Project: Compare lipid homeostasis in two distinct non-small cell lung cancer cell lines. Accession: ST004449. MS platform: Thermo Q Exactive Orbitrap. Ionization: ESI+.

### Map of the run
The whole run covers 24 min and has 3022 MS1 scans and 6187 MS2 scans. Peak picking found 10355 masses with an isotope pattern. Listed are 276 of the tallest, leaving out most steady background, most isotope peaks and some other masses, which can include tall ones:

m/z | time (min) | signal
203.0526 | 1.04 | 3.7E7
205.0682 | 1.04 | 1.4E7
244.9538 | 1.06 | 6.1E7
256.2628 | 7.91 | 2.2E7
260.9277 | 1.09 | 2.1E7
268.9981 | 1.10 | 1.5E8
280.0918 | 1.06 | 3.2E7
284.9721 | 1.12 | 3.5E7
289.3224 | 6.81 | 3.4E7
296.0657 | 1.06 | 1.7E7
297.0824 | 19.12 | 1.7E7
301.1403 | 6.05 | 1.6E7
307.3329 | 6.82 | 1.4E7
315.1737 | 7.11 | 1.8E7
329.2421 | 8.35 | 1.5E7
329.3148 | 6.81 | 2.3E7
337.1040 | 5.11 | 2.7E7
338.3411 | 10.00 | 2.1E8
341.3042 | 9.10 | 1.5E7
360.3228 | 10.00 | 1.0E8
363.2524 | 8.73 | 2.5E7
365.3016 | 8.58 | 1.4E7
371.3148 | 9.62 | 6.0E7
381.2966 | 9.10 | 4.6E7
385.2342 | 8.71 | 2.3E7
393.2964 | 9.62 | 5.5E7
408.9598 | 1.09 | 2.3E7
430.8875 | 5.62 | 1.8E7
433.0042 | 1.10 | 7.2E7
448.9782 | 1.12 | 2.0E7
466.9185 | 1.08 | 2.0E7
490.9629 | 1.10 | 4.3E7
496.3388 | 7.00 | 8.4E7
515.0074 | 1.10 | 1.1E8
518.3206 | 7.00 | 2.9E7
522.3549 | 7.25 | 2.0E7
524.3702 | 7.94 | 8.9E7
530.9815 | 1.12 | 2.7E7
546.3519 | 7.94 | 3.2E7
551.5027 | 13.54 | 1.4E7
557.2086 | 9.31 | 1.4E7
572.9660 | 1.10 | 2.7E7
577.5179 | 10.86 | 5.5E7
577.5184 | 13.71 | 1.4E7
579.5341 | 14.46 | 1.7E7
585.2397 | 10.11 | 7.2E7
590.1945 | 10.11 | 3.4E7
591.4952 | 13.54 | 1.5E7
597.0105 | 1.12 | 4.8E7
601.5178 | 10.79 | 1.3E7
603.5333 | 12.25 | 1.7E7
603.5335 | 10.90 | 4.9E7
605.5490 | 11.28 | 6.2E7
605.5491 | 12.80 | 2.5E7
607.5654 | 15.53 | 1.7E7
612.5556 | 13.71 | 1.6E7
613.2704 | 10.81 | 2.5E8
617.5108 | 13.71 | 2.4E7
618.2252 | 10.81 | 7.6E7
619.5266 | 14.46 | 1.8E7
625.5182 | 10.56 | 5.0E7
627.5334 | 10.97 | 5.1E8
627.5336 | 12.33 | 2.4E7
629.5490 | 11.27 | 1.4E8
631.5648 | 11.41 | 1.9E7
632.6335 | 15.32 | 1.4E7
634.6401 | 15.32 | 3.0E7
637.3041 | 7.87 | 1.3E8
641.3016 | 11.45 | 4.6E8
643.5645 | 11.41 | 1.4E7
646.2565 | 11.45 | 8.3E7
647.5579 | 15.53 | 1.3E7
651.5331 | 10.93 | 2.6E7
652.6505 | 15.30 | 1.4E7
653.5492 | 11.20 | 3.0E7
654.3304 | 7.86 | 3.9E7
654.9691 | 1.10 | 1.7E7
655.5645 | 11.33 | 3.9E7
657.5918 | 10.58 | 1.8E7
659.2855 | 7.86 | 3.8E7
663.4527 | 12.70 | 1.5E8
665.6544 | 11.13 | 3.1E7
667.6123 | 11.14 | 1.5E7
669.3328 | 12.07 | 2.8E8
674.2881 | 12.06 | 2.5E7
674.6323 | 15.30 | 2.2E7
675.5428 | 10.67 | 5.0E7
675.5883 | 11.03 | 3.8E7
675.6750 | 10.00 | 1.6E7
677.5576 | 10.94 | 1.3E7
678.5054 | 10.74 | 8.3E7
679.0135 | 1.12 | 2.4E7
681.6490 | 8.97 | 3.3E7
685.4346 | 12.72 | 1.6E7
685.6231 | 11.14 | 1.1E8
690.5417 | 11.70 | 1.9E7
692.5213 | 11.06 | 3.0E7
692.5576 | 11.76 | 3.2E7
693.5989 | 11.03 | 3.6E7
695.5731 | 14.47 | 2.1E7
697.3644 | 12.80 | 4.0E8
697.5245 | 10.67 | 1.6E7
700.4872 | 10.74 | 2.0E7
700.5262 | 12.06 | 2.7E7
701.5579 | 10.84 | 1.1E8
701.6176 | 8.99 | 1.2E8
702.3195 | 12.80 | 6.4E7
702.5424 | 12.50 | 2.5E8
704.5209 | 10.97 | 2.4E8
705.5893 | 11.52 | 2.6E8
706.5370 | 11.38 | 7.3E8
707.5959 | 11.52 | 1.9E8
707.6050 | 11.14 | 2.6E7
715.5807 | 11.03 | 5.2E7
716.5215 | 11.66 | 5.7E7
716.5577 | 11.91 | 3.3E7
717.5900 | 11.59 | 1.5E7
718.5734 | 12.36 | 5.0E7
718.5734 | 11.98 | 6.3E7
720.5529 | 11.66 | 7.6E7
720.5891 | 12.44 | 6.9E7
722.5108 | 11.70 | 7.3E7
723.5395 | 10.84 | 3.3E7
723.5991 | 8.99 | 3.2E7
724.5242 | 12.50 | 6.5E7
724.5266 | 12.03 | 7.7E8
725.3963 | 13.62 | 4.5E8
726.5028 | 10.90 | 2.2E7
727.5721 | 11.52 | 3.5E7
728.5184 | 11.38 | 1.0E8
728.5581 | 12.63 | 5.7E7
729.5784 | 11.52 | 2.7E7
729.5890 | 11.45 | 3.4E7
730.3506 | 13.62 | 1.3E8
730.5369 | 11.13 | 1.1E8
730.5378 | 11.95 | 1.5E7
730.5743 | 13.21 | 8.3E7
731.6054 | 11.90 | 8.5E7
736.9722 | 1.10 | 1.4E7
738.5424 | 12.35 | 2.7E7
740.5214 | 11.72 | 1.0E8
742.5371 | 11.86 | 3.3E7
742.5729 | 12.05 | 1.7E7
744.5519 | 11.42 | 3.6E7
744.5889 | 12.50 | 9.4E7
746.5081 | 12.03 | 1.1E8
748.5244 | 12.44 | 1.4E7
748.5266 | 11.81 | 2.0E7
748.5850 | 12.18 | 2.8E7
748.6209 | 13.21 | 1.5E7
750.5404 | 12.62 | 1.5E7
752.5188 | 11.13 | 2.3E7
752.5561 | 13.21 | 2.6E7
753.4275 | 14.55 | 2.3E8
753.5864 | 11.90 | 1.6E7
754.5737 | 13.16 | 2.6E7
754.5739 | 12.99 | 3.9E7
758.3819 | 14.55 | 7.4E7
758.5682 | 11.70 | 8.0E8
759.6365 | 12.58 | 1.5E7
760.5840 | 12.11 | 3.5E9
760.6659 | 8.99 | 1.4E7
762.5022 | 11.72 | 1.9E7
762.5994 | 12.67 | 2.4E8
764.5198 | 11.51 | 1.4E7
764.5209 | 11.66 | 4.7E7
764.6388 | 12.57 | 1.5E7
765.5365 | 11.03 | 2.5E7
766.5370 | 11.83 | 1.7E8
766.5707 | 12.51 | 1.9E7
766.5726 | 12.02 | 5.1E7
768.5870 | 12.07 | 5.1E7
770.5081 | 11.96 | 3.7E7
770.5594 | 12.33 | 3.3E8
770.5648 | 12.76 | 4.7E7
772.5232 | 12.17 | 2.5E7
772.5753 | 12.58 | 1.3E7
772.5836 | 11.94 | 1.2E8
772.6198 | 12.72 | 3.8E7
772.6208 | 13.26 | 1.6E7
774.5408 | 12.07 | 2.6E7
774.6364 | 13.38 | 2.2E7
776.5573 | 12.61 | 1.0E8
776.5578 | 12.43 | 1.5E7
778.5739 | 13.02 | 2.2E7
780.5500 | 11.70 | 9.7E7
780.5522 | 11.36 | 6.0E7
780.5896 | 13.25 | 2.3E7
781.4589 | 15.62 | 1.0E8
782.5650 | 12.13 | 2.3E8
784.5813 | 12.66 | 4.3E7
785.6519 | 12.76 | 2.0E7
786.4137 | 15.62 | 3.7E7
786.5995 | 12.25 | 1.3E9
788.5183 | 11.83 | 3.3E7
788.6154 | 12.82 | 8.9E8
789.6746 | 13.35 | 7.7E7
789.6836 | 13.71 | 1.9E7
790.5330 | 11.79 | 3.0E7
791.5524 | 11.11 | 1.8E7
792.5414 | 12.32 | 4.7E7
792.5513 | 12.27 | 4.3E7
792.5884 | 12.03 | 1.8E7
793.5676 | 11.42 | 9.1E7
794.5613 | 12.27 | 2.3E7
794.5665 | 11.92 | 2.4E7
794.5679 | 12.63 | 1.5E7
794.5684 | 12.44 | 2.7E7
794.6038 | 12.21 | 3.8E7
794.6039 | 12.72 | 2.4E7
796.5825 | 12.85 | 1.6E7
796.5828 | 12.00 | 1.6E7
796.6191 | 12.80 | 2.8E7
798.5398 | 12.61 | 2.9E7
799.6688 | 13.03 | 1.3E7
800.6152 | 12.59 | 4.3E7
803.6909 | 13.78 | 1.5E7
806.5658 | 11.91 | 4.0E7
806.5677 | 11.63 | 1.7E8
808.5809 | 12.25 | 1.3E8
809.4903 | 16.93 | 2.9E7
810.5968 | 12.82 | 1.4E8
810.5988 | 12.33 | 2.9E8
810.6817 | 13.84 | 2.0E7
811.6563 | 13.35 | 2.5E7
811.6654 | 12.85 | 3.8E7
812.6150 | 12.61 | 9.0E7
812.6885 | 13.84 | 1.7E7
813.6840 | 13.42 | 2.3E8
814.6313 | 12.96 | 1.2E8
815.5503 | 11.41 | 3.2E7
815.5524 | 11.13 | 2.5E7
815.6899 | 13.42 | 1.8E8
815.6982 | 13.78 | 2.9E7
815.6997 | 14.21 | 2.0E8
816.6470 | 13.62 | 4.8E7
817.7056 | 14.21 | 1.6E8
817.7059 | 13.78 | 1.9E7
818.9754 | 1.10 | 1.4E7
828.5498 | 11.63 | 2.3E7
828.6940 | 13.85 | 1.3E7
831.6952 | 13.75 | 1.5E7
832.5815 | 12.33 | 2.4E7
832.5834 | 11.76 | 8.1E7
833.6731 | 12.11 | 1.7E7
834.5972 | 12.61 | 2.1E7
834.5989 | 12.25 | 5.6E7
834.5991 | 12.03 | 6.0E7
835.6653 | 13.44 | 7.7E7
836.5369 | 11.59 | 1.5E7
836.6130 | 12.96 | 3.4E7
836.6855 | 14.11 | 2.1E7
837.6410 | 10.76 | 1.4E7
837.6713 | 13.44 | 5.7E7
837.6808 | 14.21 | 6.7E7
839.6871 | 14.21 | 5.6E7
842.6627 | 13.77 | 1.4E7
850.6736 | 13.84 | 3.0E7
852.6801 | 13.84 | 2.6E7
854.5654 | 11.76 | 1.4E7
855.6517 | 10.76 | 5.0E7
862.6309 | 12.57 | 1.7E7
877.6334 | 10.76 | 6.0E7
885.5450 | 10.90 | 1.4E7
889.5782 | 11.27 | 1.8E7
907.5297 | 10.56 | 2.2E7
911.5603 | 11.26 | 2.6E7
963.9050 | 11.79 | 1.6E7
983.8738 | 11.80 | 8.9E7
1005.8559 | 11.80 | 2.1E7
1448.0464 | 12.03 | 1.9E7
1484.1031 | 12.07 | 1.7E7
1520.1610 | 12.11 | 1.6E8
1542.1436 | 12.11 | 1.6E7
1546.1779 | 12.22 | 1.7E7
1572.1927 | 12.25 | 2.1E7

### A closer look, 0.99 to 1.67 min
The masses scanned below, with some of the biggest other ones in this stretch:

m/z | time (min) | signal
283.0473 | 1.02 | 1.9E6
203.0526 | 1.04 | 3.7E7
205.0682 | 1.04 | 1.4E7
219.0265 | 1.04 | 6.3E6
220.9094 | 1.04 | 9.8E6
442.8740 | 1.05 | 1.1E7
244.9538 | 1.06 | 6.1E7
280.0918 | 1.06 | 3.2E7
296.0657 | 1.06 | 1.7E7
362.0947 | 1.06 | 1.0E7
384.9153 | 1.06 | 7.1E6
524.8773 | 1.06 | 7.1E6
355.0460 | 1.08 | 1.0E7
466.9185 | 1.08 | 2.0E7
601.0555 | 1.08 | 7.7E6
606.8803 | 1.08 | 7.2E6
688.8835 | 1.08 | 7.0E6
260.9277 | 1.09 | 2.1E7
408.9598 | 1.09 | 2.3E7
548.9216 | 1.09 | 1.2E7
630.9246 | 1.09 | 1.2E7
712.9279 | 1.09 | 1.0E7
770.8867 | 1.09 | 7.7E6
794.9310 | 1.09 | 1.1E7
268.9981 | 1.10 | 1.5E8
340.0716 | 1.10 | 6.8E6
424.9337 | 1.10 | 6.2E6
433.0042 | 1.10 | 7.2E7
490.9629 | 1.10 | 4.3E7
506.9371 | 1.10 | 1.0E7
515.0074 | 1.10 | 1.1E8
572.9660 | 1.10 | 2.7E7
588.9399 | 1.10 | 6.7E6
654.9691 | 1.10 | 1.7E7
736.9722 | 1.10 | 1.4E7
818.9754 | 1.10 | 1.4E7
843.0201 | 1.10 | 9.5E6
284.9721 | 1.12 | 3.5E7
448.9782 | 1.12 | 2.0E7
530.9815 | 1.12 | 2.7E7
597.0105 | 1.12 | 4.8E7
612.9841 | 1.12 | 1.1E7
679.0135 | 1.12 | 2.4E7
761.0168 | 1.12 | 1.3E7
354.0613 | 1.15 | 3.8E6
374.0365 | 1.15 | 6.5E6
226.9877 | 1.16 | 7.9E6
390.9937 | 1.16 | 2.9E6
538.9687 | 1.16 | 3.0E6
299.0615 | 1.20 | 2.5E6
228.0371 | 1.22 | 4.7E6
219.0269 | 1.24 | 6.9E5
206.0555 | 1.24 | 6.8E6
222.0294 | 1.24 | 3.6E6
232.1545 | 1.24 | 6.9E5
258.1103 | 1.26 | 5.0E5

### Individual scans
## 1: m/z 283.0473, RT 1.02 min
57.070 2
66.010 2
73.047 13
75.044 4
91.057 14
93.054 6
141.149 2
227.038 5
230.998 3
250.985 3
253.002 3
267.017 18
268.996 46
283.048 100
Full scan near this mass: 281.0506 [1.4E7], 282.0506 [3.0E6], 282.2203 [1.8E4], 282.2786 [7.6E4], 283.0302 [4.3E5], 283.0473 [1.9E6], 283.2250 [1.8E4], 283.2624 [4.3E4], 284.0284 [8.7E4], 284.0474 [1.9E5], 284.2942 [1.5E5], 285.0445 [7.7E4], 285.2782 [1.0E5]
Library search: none. No formula scored well. By mass alone: 93.054 C3H9O3+, 75.044 C3H7O2+.

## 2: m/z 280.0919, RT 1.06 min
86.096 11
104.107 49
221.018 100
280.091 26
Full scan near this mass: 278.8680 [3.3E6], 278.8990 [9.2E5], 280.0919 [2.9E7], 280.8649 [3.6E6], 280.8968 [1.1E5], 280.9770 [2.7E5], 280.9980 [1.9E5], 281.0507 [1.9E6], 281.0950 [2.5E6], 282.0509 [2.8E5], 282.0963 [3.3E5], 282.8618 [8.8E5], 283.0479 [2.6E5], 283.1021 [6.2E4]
Glycero-3-phosphocholine, C[N+](C)(C)CCOP(=O)([O-])OCC(O)CO; C8H20NO6P, [M+Na]+. No standard was run. Likely class: Glycerophospholipids.
Ranked candidates for C8H20NO6P [M+Na]+: 0.98 Glycero-3-phosphocholine, C[N+](C)(C)CCOP(=O)([O-])OCC(O)CO; 0.02 not listed
Peak formulas, by exact mass: 280.091 precursor; 221.018 C5H11NaO6P+ (piece *CCOP(=O)([O-])OCC(O)CO); 104.107 C5H14NO+ choline; 86.096 C5H12N+

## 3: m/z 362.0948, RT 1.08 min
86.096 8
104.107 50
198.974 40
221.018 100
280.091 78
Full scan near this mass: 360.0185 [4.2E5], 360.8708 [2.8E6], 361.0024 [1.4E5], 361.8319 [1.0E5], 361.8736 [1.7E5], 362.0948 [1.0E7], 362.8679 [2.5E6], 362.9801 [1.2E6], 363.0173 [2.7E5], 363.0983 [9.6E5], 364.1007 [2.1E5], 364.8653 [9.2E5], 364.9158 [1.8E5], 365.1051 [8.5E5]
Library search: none. No formula scored well. By mass alone: 104.107 C5H14NO+, 86.096 C5H12N+. Possible markers: 104.107 (choline).

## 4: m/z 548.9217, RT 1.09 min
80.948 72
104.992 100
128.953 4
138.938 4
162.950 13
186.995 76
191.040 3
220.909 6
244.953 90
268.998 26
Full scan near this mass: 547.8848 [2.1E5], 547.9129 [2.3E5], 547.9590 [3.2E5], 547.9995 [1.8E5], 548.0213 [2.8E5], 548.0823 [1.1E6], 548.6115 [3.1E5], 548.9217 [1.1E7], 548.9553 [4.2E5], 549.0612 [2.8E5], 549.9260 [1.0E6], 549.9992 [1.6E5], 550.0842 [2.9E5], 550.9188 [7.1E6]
Likely salt cluster ion: C10H15O10Cl2Na8+.

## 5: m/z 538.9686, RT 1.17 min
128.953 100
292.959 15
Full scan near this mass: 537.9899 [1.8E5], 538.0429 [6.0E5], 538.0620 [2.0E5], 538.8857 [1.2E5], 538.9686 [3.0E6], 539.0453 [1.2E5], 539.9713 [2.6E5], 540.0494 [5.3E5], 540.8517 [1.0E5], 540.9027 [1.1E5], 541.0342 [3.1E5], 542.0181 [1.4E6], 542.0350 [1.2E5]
Likely inorganic or metal-containing ion.

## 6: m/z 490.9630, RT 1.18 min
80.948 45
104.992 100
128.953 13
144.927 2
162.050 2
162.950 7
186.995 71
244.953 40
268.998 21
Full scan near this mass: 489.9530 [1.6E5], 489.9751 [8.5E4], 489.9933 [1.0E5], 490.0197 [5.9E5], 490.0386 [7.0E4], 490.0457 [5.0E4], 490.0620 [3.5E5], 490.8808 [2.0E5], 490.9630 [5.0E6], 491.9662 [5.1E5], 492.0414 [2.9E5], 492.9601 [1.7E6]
Likely salt cluster ion: C10H15O10ClNa7+.

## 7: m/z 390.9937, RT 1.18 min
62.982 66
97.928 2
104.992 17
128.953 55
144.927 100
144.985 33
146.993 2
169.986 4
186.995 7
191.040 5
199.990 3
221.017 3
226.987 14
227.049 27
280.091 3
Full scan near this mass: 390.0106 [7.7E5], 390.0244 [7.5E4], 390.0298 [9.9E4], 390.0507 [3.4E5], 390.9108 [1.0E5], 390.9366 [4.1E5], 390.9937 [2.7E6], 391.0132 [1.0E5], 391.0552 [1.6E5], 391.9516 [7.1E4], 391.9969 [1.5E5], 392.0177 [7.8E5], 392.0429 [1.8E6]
Likely inorganic or metal-containing ion.

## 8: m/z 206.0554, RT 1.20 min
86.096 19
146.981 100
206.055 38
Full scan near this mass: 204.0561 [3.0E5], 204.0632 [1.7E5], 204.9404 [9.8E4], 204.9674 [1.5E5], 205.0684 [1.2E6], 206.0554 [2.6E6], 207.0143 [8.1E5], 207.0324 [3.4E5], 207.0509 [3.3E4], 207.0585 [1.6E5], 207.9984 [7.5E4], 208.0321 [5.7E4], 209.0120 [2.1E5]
Likely Phosphocholine, C[N+](C)(C)CCOP(=O)([O-])O (C5H14NO4P, [M+Na]+). Likely class: Organic phosphoric acids and derivatives.
Ranked candidates for C5H14NO4P [M+Na]+: 0.89 Phosphocholine, C[N+](C)(C)CCOP(=O)([O-])O; 0.11 not listed
Peak formulas, by exact mass: 206.055 precursor; 146.981 C2H5NaO4P+; 86.096 C5H12N+

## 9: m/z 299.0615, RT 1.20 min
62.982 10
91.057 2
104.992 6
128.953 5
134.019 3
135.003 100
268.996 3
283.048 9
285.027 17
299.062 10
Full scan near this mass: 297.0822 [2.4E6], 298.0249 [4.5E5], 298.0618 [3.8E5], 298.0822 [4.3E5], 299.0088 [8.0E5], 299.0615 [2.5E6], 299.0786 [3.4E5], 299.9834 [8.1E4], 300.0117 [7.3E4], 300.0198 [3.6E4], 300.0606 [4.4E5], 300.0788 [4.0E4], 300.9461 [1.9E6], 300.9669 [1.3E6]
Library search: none. Tentative formulas, best first: C12H16N2O3PS+ 0.19.

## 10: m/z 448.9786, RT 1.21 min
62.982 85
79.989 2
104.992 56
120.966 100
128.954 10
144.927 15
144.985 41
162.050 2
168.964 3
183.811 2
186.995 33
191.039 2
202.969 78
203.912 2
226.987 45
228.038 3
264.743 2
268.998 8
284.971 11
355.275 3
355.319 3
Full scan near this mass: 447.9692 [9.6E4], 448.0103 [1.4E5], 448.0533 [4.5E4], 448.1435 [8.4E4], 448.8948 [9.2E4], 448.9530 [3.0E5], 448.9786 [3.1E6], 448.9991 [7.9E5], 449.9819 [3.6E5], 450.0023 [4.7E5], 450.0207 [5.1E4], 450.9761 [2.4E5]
Likely inorganic or metal-containing ion.

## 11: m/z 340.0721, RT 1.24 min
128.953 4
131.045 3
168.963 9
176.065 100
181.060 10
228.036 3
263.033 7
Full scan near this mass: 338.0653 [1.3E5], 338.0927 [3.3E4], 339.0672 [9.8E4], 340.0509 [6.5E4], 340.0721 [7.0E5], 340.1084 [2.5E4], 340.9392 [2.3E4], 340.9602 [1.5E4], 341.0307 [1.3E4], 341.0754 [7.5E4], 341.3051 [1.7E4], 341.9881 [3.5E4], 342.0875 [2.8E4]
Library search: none. Tentative formulas, best first: C10H19N3O6PS+ 0.09.

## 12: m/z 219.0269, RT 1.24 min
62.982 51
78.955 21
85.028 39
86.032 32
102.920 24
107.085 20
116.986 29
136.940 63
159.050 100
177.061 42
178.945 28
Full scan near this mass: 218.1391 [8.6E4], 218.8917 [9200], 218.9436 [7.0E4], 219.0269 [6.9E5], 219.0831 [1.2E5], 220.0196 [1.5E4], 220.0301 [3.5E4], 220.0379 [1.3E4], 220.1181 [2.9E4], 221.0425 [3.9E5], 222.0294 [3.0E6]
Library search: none. No formula scored well. By mass alone: 85.028 C4H5O2+.

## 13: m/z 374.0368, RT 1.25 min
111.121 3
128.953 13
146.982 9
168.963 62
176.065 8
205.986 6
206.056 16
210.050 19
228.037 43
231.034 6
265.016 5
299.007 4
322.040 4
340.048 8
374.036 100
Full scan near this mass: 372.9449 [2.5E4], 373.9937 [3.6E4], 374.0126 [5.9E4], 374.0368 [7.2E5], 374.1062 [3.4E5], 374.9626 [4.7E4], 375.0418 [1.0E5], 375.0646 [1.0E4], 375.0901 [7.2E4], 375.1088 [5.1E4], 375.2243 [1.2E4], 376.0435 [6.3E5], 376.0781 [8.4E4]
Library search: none. No formula scored well. Neutral losses: H2S to 340.048.

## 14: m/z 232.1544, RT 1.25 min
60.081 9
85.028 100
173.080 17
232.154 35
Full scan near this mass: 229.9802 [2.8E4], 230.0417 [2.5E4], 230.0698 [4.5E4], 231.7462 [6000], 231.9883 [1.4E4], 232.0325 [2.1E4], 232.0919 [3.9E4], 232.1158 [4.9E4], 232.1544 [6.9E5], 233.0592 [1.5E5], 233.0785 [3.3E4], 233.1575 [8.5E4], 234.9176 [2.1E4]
[M]+ of CAR 4:0, C11H22NO4; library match, given at the level the spectrum supports. Class: acylcarnitine.
Peak formulas, by exact mass: 232.154 precursor; 173.080 C8H13O4+; 85.028 C4H5O2+; 60.081 C3H10N+

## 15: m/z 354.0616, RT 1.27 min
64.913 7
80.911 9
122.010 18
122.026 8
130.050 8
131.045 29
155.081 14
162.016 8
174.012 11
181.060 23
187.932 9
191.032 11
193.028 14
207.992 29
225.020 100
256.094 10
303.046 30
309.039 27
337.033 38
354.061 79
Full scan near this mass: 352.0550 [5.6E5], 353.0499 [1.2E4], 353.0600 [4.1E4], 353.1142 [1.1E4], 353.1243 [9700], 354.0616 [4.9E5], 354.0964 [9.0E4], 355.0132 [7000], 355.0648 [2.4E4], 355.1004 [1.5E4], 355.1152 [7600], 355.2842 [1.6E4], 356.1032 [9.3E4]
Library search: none. No formula scored well. Neutral losses: CH3NO to 309.039, C5H7NO3 to 225.020. By mass alone: 155.081 C7H11N2O2+, 130.050 C5H8NO3+.

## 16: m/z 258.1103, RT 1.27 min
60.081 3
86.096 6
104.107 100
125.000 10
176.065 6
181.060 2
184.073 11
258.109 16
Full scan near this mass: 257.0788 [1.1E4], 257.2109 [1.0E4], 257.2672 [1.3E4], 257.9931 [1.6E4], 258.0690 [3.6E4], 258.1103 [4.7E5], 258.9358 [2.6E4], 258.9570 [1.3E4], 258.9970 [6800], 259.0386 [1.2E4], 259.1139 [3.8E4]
Putatively Glycero-3-phosphocholine (C8H20NO6P, [M+H]+): [O-]P(=O)(OCC[N+](C)(C)C)OCC(O)CO. (Glycerophospholipids).
Peak formulas, by exact mass: 258.109 precursor; 184.073 C5H15NO4P+; 125.000 C2H6O4P+; 104.107 C5H14NO+; 86.096 C5H12N+; 60.081 C3H10N+

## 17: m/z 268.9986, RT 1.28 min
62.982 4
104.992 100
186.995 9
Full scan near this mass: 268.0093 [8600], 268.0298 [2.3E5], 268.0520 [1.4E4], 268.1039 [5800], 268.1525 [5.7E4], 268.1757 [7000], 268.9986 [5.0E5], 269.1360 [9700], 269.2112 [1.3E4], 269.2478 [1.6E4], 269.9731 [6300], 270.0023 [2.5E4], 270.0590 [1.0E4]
Likely salt cluster ion: C6H9O6Na4+.

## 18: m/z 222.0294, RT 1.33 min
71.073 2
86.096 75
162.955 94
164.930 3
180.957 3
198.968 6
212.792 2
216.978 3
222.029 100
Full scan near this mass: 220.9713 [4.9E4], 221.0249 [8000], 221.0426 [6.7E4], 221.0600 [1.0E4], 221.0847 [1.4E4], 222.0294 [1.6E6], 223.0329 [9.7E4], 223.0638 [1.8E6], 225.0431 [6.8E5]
Comes out with scan 8, and together they fit one molecule, C5H14NO4P, as [M+Na]+ there and [M+K]+ here. Phosphocholine, C[N+](C)(C)CCOP(=O)([O-])O; C5H14NO4P, [M+K]+. No standard was run.
Ranked candidates for C5H14NO4P [M+K]+: 0.91 Phosphocholine, C[N+](C)(C)CCOP(=O)([O-])O; 0.09 not listed
Peak formulas, by exact mass: 222.029 precursor; 162.955 C2H5KO4P+; 86.096 C5H12N+

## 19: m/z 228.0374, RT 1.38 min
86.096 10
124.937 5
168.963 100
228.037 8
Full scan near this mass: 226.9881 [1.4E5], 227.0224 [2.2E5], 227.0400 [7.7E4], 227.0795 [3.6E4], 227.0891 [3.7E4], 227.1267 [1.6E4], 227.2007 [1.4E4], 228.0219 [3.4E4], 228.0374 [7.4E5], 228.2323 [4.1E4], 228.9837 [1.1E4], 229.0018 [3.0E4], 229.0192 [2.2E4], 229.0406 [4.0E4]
Appears at about the same time as scan 8, and together they fit one molecule, C5H14NO4P, as [M+Na]+ there and [M+2Na-H]+ here. From this scan alone: Likely inorganic or metal-containing ion.

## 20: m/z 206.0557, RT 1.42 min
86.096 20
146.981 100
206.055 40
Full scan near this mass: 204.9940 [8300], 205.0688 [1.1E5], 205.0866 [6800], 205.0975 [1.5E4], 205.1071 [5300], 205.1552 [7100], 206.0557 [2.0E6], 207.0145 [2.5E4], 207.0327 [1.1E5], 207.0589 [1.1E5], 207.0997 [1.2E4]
Likely Phosphocholine, C[N+](C)(C)CCOP(=O)([O-])O (C5H14NO4P, [M+Na]+). Likely class: Organic phosphoric acids and derivatives.
Ranked candidates for C5H14NO4P [M+Na]+: 0.89 Phosphocholine, C[N+](C)(C)CCOP(=O)([O-])O; 0.11 not listed
Peak formulas, by exact mass: 206.055 precursor; 146.981 C2H5NaO4P+; 86.096 C5H12N+

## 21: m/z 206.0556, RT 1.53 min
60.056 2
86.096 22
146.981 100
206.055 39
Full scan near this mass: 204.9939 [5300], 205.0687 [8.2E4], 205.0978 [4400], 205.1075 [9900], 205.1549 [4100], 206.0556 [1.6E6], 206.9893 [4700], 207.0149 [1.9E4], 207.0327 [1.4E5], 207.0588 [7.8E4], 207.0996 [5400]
Likely Phosphocholine, C[N+](C)(C)CCOP(=O)([O-])O (C5H14NO4P, [M+Na]+). Likely class: Organic phosphoric acids and derivatives.
Ranked candidates for C5H14NO4P [M+Na]+: 0.89 Phosphocholine, C[N+](C)(C)CCOP(=O)([O-])O; 0.11 not listed
Peak formulas, by exact mass: 206.055 precursor; 146.981 C2H5NaO4P+; 86.096 C5H12N+

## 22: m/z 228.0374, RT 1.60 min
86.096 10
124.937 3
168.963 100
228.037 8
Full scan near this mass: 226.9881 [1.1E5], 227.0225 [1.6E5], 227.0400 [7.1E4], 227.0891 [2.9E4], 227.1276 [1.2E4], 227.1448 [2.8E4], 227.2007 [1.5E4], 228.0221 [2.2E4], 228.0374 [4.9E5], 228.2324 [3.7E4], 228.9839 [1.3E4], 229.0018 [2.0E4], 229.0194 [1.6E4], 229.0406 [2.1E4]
This mass peaks at the same time as that of scan 8, and the two masses fit one molecule, C5H14NO4P, as [M+Na]+ there and [M+2Na-H]+ here. Without that clue: Likely inorganic or metal-containing ion.

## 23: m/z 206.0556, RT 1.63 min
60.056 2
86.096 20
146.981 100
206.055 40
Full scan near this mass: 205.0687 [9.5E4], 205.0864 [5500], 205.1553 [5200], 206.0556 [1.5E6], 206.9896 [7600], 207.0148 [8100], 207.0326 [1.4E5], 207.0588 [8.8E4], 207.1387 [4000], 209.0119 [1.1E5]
Likely Phosphocholine, C[N+](C)(C)CCOP(=O)([O-])O (C5H14NO4P, [M+Na]+). Likely class: Organic phosphoric acids and derivatives.
Ranked candidates for C5H14NO4P [M+Na]+: 0.89 Phosphocholine, C[N+](C)(C)CCOP(=O)([O-])O; 0.11 not listed
Peak formulas, by exact mass: 206.055 precursor; 146.981 C2H5NaO4P+; 86.096 C5H12N+

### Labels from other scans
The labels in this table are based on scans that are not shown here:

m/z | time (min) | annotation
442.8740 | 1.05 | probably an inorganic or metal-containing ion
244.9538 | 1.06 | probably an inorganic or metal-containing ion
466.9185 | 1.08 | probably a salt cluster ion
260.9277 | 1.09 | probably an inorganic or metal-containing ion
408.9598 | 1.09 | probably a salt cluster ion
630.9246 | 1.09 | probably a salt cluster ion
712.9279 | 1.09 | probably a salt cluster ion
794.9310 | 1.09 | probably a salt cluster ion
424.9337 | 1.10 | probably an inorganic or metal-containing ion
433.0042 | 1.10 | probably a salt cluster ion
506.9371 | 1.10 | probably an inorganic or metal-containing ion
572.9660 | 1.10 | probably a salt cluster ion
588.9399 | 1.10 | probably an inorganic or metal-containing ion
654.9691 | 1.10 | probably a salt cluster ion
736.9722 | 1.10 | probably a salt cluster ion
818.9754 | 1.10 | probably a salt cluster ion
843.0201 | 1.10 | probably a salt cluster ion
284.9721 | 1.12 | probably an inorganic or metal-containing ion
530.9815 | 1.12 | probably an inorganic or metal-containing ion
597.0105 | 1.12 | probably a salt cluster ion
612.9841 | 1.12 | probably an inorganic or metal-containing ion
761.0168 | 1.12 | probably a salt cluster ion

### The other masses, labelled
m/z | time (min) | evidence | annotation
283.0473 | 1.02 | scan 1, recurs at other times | unassigned (perhaps background, or a peak's tail)
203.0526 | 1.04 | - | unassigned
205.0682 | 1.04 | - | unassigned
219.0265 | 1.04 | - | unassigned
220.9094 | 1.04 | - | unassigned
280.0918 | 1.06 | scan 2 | Glycero-3-phosphocholine, C8H20NO6P [M+Na]+
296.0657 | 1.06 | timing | probably [M+K]+ of the molecule that gives 280.0918 (Glycero-3-phosphocholine)
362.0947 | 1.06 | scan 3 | unassigned
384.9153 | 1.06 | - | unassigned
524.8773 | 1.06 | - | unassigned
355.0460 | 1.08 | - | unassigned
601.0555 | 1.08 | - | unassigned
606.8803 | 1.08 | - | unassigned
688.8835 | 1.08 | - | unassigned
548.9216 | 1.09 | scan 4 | probably a salt cluster ion
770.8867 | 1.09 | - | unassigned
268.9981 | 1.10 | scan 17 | probably a salt cluster ion
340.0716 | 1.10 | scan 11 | unassigned
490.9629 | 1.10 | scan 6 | probably a salt cluster ion
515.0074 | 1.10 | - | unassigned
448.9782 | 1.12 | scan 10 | probably an inorganic or metal-containing ion
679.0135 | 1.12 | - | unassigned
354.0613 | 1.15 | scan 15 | unassigned
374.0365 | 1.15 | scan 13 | unassigned
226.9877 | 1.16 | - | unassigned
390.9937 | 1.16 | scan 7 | probably an inorganic or metal-containing ion
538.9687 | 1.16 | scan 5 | probably an inorganic or metal-containing ion
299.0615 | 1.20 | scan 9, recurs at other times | unassigned (perhaps background, or a peak's tail)
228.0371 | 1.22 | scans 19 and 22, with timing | probably [M+2Na-H]+ of the molecule that gives 206.0555 (likely Phosphocholine)
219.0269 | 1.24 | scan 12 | unassigned
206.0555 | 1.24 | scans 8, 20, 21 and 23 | likely Phosphocholine, C5H14NO4P [M+Na]+
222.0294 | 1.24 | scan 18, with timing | probably [M+K]+ of the molecule that gives 206.0555 (likely Phosphocholine)
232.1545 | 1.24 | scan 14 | putatively CAR 4:0, C11H22NO4 [M]+
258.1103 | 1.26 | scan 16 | putatively Glycero-3-phosphocholine, C8H20NO6P [M+H]+

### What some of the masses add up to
- At 1.06 min, 2 masses probably come from one molecule, Glycero-3-phosphocholine (C8H20NO6P): 280.0918 [M+Na]+ and 296.0657 [M+K]+.
- At 1.24 min, 3 masses probably come from one molecule, likely Phosphocholine (C5H14NO4P): 206.0555 [M+Na]+, 222.0294 [M+K]+ and 228.0371 [M+2Na-H]+.